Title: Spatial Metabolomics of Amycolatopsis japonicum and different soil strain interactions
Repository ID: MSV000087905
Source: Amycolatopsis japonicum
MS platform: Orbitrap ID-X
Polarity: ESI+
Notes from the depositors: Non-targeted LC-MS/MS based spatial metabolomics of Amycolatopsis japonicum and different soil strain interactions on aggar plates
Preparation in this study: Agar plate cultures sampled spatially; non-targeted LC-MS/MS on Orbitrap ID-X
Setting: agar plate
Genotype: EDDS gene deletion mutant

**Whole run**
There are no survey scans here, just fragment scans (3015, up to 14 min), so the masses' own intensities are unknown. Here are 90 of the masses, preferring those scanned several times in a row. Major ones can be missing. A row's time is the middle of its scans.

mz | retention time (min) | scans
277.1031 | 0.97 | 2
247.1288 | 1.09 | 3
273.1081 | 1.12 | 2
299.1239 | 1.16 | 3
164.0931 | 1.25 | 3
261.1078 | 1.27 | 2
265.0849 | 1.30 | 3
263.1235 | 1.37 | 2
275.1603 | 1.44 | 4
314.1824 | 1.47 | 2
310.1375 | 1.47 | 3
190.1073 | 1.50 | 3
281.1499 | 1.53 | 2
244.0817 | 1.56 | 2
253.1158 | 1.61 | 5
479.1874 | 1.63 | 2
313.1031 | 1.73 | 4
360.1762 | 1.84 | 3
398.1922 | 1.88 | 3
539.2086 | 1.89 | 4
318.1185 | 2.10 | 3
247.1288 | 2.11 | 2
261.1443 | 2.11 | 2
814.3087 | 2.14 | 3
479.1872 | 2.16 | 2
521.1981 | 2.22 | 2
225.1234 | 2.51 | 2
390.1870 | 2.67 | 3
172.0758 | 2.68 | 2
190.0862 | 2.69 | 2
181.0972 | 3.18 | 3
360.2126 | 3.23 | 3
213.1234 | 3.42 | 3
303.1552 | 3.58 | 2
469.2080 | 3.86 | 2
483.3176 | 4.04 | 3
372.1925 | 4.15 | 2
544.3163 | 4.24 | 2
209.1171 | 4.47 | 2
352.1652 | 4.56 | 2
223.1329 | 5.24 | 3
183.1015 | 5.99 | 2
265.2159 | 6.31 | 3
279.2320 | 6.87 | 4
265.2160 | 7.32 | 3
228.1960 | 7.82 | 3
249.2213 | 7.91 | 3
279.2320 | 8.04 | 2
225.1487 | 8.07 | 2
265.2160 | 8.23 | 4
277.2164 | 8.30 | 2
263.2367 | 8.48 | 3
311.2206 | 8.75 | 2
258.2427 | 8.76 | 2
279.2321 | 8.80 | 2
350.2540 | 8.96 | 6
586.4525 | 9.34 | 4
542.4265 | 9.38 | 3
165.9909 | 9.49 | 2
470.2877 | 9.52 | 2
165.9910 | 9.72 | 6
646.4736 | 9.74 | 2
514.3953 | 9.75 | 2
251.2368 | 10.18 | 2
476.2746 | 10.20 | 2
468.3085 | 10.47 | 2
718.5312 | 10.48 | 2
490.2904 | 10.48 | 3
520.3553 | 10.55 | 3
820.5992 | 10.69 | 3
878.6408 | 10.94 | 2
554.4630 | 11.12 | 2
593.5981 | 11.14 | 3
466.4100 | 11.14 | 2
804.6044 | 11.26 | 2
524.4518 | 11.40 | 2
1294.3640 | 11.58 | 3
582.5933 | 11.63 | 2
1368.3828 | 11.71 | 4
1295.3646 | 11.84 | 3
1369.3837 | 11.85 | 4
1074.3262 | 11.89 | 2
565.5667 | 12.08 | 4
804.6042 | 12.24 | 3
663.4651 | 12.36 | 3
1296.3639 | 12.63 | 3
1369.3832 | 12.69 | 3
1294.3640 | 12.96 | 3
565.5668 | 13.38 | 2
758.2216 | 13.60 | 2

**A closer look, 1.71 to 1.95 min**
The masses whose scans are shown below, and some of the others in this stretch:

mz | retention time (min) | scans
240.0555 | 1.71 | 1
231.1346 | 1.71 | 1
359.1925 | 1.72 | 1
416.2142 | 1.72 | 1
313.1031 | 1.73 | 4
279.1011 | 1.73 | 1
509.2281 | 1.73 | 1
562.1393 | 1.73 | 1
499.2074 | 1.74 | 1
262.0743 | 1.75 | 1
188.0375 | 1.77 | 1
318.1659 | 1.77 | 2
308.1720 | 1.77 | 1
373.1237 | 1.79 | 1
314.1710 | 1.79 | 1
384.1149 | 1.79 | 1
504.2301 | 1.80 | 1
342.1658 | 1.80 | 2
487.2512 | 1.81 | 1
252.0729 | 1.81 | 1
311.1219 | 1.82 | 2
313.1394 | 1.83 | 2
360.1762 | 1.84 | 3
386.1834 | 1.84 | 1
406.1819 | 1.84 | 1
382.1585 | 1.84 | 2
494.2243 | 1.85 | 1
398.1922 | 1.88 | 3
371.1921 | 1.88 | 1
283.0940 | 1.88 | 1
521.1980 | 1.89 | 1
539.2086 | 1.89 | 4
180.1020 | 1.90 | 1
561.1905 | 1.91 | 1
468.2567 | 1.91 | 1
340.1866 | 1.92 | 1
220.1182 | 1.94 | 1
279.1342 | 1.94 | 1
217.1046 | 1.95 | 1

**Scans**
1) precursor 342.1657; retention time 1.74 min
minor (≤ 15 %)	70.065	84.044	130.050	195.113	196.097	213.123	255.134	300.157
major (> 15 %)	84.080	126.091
Best ion formula, uncertain: C15H24N3O6+. (p = 0.65).
Peak assignments:
- 84.044: C4H6NO+
- 84.080: C5H10N+
- 126.091: C7H12NO+
- 195.113: C10H15N2O2+
- 255.134: C12H19N2O4+ (loss of C3H5NO2)

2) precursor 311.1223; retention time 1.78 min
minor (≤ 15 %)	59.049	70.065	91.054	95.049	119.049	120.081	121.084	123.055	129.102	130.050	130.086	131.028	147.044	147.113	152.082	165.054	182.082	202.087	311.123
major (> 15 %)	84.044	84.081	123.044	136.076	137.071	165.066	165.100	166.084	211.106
C12H20N2NaO6+; most likely C12H20N2O6 as [M+Na]+. No structure assigned. (p = 0.89). Likely class: Carboxylic acids and derivatives.
Peak assignments:
- 70.065: C4H8N+
- 84.044: C4H6NO+
- 84.081: C5H10N+
- 119.049: C8H7O+
- 120.081: C8H10N+
- 123.044: C7H7O2+
- 123.055: C6H7N2O+
- 130.050: C5H8NO3+
- 130.086: C6H12NO2+
- 136.076: C8H10NO+
- 137.071: C7H9N2O+
- 147.044: C9H7O2+
- 147.113: C6H15N2O2+
- 152.082: C9H12O2+•
- 165.054: C9H9O3+
- 165.100: C7H14N2NaO+
- 166.084: C7H13NNaO2+
- 182.082: C9H12NO3+
- 311.123: C12H20N2NaO6+ (precursor)
Candidates for C12H20N2O6 [M+Na]+, with the chance of each:
- 6-acetamido-2-(3-carboxypropanoylamino)hexanoic acid, CC(=O)NCCCCC(NC(=O)CCC(=O)O)C(=O)O (in silico): 19%
- none of these: 81%

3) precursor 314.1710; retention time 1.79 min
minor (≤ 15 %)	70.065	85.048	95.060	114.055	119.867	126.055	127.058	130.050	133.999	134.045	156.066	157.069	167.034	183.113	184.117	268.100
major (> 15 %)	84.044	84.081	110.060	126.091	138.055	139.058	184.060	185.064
Best ion formula, uncertain: C14H24N3O5+. This ion alone may not settle the call. (p = 0.57).
Peak assignments:
- 70.065: C4H8N+
- 84.044: C4H6NO+
- 84.081: C5H10N+
- 95.060: C5H7N2+
- 110.060: C6H8NO+
- 114.055: C5H8NO2+
- 126.055: C6H8NO2+
- 126.091: C7H12NO+
- 130.050: C5H8NO3+
- 134.045: C4H8NO4+
- 138.055: C7H8NO2+
- 156.066: C7H10NO3+
- 167.034: C8H7O4+
- 183.113: C9H15N2O2+
- 184.060: C8H10NO4+

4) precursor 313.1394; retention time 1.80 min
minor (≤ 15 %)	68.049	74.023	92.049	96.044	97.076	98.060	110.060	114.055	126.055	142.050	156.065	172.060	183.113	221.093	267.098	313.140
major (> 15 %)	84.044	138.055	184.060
Composition C14H21N2O6+; not identified further. (p = 0.98).
Peak assignments:
- 74.023: C2H4NO2+
- 84.044: C4H6NO+
- 96.044: C5H6NO+
- 110.060: C6H8NO+
- 114.055: C5H8NO2+
- 126.055: C6H8NO2+
- 138.055: C7H8NO2+
- 156.065: C7H10NO3+
- 172.060: C7H10NO4+
- 183.113: C9H15N2O2+
- 184.060: C8H10NO4+
- 267.098: C12H15N2O5+ (loss of C2H6O)
- 313.140: C14H21N2O6+ (precursor)

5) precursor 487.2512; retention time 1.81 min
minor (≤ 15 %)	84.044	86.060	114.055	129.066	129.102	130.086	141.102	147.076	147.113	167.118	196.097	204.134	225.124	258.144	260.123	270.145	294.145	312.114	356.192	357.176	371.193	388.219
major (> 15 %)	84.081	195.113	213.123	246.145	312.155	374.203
C20H35N6O8+; most likely C20H34N6O8 as [M+H]+. No structure assigned. (p = 0.99). Likely class: Carboxylic acids and derivatives.
Peak assignments:
- 84.081: C5H10N+
- 86.060: C4H8NO+
- 114.055: C5H8NO2+
- 129.102: C6H13N2O+
- 130.086: C6H12NO2+
- 141.102: C7H13N2O+
- 147.113: C6H15N2O2+
- 167.118: C9H15N2O+
- 195.113: C10H15N2O2+
- 213.123: C10H17N2O3+
- 246.145: C10H20N3O4+
- 258.144: C11H20N3O4+
- 270.145: C12H20N3O4+
- 294.145: C14H20N3O4+
- 312.155: C14H22N3O5+
- 356.192: C15H26N5O5+
- 357.176: C15H25N4O6+
- 374.203: C15H28N5O6+
- 388.219: C16H30N5O6+ (loss of C4H5NO2)

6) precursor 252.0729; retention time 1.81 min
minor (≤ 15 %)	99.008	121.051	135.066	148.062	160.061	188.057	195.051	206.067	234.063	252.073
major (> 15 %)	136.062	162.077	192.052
Composition C9H10N5O4+; not identified further. (p = 1.00). Likely class: Carboxylic acids and derivatives.
Peak assignments:
- 121.051: C5H5N4+
- 135.066: C6H7N4+
- 136.062: C5H6N5+
- 148.062: C6H6N5+
- 162.077: C7H8N5+ (loss of C2H2O4)
- 188.057: C8H6N5O+ (loss of CH2O2 + H2O)
- 192.052: C7H6N5O2+ (loss of C2H4O2)
- 195.051: C7H7N4O3+ (loss of C2H3NO)
- 206.067: C8H8N5O2+ (loss of CH2O2)
- 252.073: C9H10N5O4+ (precursor)

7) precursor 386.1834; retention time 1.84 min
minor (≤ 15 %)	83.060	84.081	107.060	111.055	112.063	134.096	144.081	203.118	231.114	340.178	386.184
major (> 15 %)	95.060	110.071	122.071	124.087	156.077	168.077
Best ion formula, uncertain: C19H24N5O4+. (p = 0.83).
Peak assignments:
- 83.060: C4H7N2+
- 95.060: C5H7N2+
- 107.060: C6H7N2+
- 110.071: C5H8N3+
- 122.071: C6H8N3+
- 124.087: C6H10N3+
- 156.077: C6H10N3O2+
- 168.077: C7H10N3O2+
- 203.118: C12H15N2O+
- 386.184: C19H24N5O4+ (precursor)

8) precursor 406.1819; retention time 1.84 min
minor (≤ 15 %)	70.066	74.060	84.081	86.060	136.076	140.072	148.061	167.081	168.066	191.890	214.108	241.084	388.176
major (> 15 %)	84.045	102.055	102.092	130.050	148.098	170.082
C16H28N3O9+; most likely C16H27N3O9 as [M+H]+. No structure assigned. (p = 1.00).
Peak assignments:
- 70.066: C4H8N+
- 74.060: C3H8NO+
- 84.045: C4H6NO+
- 84.081: C5H10N+
- 86.060: C4H8NO+
- 102.055: C4H8NO2+
- 102.092: C5H12NO+
- 130.050: C5H8NO3+
- 136.076: C8H10NO+
- 148.061: C5H10NO4+
- 167.081: C8H11N2O2+
- 168.066: C8H10NO3+
- 241.084: C13H11N3O2+•

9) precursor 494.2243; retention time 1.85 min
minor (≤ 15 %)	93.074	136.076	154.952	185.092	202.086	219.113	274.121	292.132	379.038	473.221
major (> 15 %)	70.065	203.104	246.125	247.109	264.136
C22H32N5O8+; most likely C22H31N5O8 as [M+H]+. No structure assigned. (p = 1.00). Likely class: Polypeptides.
Peak assignments:
- 70.065: C4H8N+
- 136.076: C8H10NO+
- 185.092: C8H13N2O3+
- 202.086: C12H12NO2+
- 203.104: C11H13N3O+•
- 219.113: C12H15N2O2+
- 246.125: C15H18O3+•
- 292.132: C19H18NO2+
Candidates for C22H31N5O8 [M+H]+, with the chance of each:
- NC(=O)CCC(N)C(=O)NC(Cc1ccc(O)cc1)C(=O)N1CCCC1C(=O)NC(CO)C(=O)O (in silico): 22%
- none of these: 78%

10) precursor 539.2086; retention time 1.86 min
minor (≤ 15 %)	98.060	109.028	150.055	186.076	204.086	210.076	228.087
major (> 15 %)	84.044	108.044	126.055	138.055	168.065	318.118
C21H35N2O14+; most likely C21H34N2O14 as [M+H]+. No structure assigned. (p = 0.99). Likely class: Organooxygen compounds.
Peak assignments:
- 84.044: C4H6NO+
- 98.060: C5H8NO+
- 108.044: C6H6NO+
- 109.028: C6H5O2+
- 126.055: C6H8NO2+
- 138.055: C7H8NO2+
- 168.065: C8H10NO3+
- 186.076: C8H12NO4+
- 228.087: C10H14NO5+
- 318.118: C13H20NO8+
Candidates for C21H34N2O14 [M+H]+, with the chance of each:
- (DAG)(NAM)-None, CC(=O)NC1C(OC2C(CO)OC(O)C(NC(C)=O)C2OC(C)C(=O)O)OC(COC(C)=O)C(O)C1O: 12%
- CC(=O)NC1C(O)OC(CO)C(OC2OC(COC(C)=O)C(O)C(OC(C)C(=O)O)C2NC(C)=O)C1O (in silico): 8%
- (NAG)(DAM)-None, CC(=O)NC1C(OC2C(COC(C)=O)OC(O)C(NC(C)=O)C2OC(C)C(=O)O)OC(CO)C(O)C1O: 5%
- none of these: 75%

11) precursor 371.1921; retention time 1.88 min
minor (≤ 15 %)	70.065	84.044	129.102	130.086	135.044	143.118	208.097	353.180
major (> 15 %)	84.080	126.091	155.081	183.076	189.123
C16H27N4O6+; most likely C16H26N4O6 as [M+H]+. No structure assigned. (p = 0.87).
Peak assignments:
- 84.044: C4H6NO+
- 84.080: C5H10N+
- 126.091: C7H12NO+
- 135.044: C8H7O2+
- 155.081: C7H11N2O2+
- 183.076: C8H11N2O3+
- 189.123: C8H17N2O3+
- 208.097: C11H14NO3+

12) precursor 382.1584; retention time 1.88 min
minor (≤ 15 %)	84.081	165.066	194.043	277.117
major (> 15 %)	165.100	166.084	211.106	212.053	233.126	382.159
C15H25N3NaO7+; most likely C15H25N3O7 as [M+Na]+. No structure assigned. (p = 1.00). Likely class: Carboxylic acids and derivatives.
Peak assignments:
- 165.100: C7H14N2NaO+
- 166.084: C7H13NNaO2+
- 211.106: C8H16N2NaO3+
- 212.053: C7H11NNaO5+
- 233.126: C11H18N2NaO2+
- 382.159: C15H25N3NaO7+ (precursor)

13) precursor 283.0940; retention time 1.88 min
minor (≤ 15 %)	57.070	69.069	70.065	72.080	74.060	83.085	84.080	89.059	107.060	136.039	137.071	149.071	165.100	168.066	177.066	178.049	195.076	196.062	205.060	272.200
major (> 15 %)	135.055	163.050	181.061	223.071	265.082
C12H15N2O6+; most likely C12H14N2O6 as [M+H]+. No structure assigned. (p = 0.96). Likely class: Carboxylic acids and derivatives.
Peak assignments:
- 57.070: C4H9+
- 107.060: C6H7N2+
- 135.055: C7H7N2O+
- 137.071: C7H9N2O+
- 163.050: C8H7N2O2+
- 177.066: C9H9N2O2+
- 181.061: C8H9N2O3+
- 195.076: C9H11N2O3+ (loss of C3H4O3)
- 205.060: C10H9N2O3+ (loss of C2H6O3)
- 223.071: C10H11N2O4+ (loss of C2H4O2)
- 265.082: C12H13N2O5+ (loss of H2O)

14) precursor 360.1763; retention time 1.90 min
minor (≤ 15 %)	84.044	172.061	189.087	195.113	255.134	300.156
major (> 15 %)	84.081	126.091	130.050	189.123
Appears at about the same time as scan 12, and together they fit one molecule, C15H25N3O7, as [M+Na]+ there and [M+H]+ here. That would make the ion C15H26N3O7+.
Peak assignments:
- 84.044: C4H6NO+
- 84.081: C5H10N+
- 126.091: C7H12NO+
- 130.050: C5H8NO3+
- 189.123: C8H17N2O3+
- 255.134: C12H19N2O4+
- 300.156: C13H22N3O5+ (loss of C2H4O2)
Candidates for C15H25N3O7 [M+H]+, with the chance of each:
- CC(=O)NCCCCC(NC(=O)CCC(NC(C)=O)C(=O)O)C(=O)O (in silico): 16%
- CC(=O)NC(CCCCNC(=O)CCC(NC(C)=O)C(=O)O)C(=O)O (in silico): 3%
- none of these: 81%

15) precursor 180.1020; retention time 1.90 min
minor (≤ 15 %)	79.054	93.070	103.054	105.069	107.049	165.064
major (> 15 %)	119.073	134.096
C10H14NO2+; most likely C10H13NO2 as [M+H]+. No structure assigned. (p = 0.97).
Peak assignments:
- 79.054: C6H7+
- 103.054: C8H7+ (loss of C2H7NO2)
- 105.069: C8H9+ (loss of C2H5NO2)
- 119.073: C8H9N+•
- 134.096: C9H12N+ (loss of CH2O2)
Candidates for C10H13NO2 [M+H]+, with the chance of each:
- N-Methylphenylalanine, CNC(Cc1ccccc1)C(=O)O: 23%
- none of these: 77%

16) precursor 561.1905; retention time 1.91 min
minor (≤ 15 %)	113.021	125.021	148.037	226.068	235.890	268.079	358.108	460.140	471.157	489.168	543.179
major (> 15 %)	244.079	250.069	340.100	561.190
Comes out with scan 10, and together they fit one molecule, C21H34N2O14, as [M+H]+ there and [M+Na]+ here. That would make the ion C21H34N2NaO14+.
Peak assignments:
- 125.021: C4H6NaO3+
- 148.037: C6H7NNaO2+
- 226.068: C8H13NNaO5+
- 244.079: C8H15NNaO6+
- 250.069: C10H13NNaO5+
- 268.079: C10H15NNaO6+
- 340.100: C13H19NNaO8+
- 460.140: C17H27NNaO12+
- 489.168: C18H30N2NaO12+ (loss of C3H4O2)
- 543.179: C21H32N2NaO13+ (loss of H2O)
- 561.190: C21H34N2NaO14+ (precursor)
Candidates for C21H34N2O14 [M+Na]+, with the chance of each:
- CC(=O)NC1C(O)OC(CO)C(OC2OC(COC(C)=O)C(O)C(OC(C)C(=O)O)C2NC(C)=O)C1O (in silico): 13%
- (NAG)(DAM)-None, CC(=O)NC1C(OC2C(COC(C)=O)OC(O)C(NC(C)=O)C2OC(C)C(=O)O)OC(CO)C(O)C1O: 12%
- (DAG)(NAM)-None, CC(=O)NC1C(OC2C(CO)OC(O)C(NC(C)=O)C2OC(C)C(=O)O)OC(COC(C)=O)C(O)C1O: 4%
- none of these: 71%

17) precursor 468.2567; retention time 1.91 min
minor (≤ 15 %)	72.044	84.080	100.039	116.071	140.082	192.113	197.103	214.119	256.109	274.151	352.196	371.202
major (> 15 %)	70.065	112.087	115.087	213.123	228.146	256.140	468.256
C20H34N7O6+; most likely C20H33N7O6 as [M+H]+. No structure assigned. (p = 1.00). Likely class: Polypeptides.
Peak assignments:
- 70.065: C4H8N+
- 100.039: C4H6NO2+
- 112.087: C5H10N3+
- 115.087: C5H11N2O+
- 116.071: C5H10NO2+
- 140.082: C6H10N3O+
- 213.123: C10H17N2O3+
- 214.119: C9H16N3O3+
- 228.146: C9H18N5O2+
- 256.140: C10H18N5O3+
- 371.202: C15H27N6O5+ (loss of C5H7NO)
- 468.256: C20H34N7O6+ (precursor)

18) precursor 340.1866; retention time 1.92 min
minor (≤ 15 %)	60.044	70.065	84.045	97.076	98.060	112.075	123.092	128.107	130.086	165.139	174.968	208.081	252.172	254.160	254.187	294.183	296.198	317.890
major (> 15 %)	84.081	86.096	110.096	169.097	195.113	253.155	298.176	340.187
Composition C16H26N3O5+; not identified further. (p = 0.97). Likely class: Carboxylic acids and derivatives.
Peak assignments:
- 60.044: C2H6NO+
- 70.065: C4H8N+
- 84.045: C4H6NO+
- 84.081: C5H10N+
- 86.096: C5H12N+
- 97.076: C5H9N2+
- 98.060: C5H8NO+
- 110.096: C7H12N+
- 112.075: C6H10NO+
- 123.092: C7H11N2+
- 128.107: C7H14NO+
- 130.086: C6H12NO2+
- 165.139: C10H17N2+
- 169.097: C8H13N2O2+
- 195.113: C10H15N2O2+
- 253.155: C13H21N2O3+ (loss of C3H5NO2)
- 298.176: C14H24N3O4+ (loss of C2H2O)
- 340.187: C16H26N3O5+ (precursor)

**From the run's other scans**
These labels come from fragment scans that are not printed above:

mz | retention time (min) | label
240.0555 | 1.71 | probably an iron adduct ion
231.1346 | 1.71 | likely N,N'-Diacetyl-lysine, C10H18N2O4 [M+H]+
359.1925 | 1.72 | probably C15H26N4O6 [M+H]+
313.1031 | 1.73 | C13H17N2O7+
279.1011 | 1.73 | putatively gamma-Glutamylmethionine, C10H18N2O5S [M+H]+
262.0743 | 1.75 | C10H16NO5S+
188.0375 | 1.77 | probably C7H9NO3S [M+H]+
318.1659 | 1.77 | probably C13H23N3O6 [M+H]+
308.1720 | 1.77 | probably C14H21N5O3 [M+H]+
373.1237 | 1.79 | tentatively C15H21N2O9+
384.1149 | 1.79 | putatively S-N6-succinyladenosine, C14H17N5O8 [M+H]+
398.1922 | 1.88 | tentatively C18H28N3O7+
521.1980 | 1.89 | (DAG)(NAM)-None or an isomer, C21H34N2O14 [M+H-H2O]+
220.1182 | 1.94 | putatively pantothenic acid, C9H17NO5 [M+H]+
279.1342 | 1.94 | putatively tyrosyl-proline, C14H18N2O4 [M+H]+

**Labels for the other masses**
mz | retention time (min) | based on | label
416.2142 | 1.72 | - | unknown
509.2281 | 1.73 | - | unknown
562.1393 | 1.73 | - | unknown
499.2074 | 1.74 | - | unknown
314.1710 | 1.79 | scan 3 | tentatively C14H24N3O5+
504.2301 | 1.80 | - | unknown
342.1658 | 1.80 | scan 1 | tentatively C15H24N3O6+
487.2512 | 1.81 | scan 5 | probably C20H34N6O8 [M+H]+
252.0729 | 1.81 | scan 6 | C9H10N5O4+
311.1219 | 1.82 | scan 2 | probably C12H20N2O6 [M+Na]+
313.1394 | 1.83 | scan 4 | C14H21N2O6+
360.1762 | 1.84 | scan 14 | probably C15H25N3O7 [M+H]+
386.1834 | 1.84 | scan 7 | tentatively C19H24N5O4+
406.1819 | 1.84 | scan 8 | probably C16H27N3O9 [M+H]+
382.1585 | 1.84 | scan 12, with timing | probably [M+Na]+ of the molecule that gives 360.1762 (C15H25N3O7)
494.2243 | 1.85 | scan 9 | probably C22H31N5O8 [M+H]+
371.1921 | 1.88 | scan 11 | probably C16H26N4O6 [M+H]+
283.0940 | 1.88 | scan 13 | probably C12H14N2O6 [M+H]+
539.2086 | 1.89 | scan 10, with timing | probably [M+H]+ of the molecule that gives 521.1980 ((DAG)(NAM)-None or an isomer)
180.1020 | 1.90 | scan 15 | probably C10H13NO2 [M+H]+
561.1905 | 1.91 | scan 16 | probably C21H34N2O14 [M+Na]+
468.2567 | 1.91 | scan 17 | probably C20H33N7O6 [M+H]+
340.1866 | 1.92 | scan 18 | C16H26N3O5+
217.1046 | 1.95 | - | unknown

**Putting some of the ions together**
- At 1.84 min, 2 masses probably come from one molecule, C15H25N3O7: 360.1762 [M+H]+ and 382.1585 [M+Na]+.
- At 1.89 min, 2 masses probably come from one molecule, (DAG)(NAM)-None or an isomer (C21H34N2O14): 521.1980 [M+H-H2O]+ and 539.2086 [M+H]+.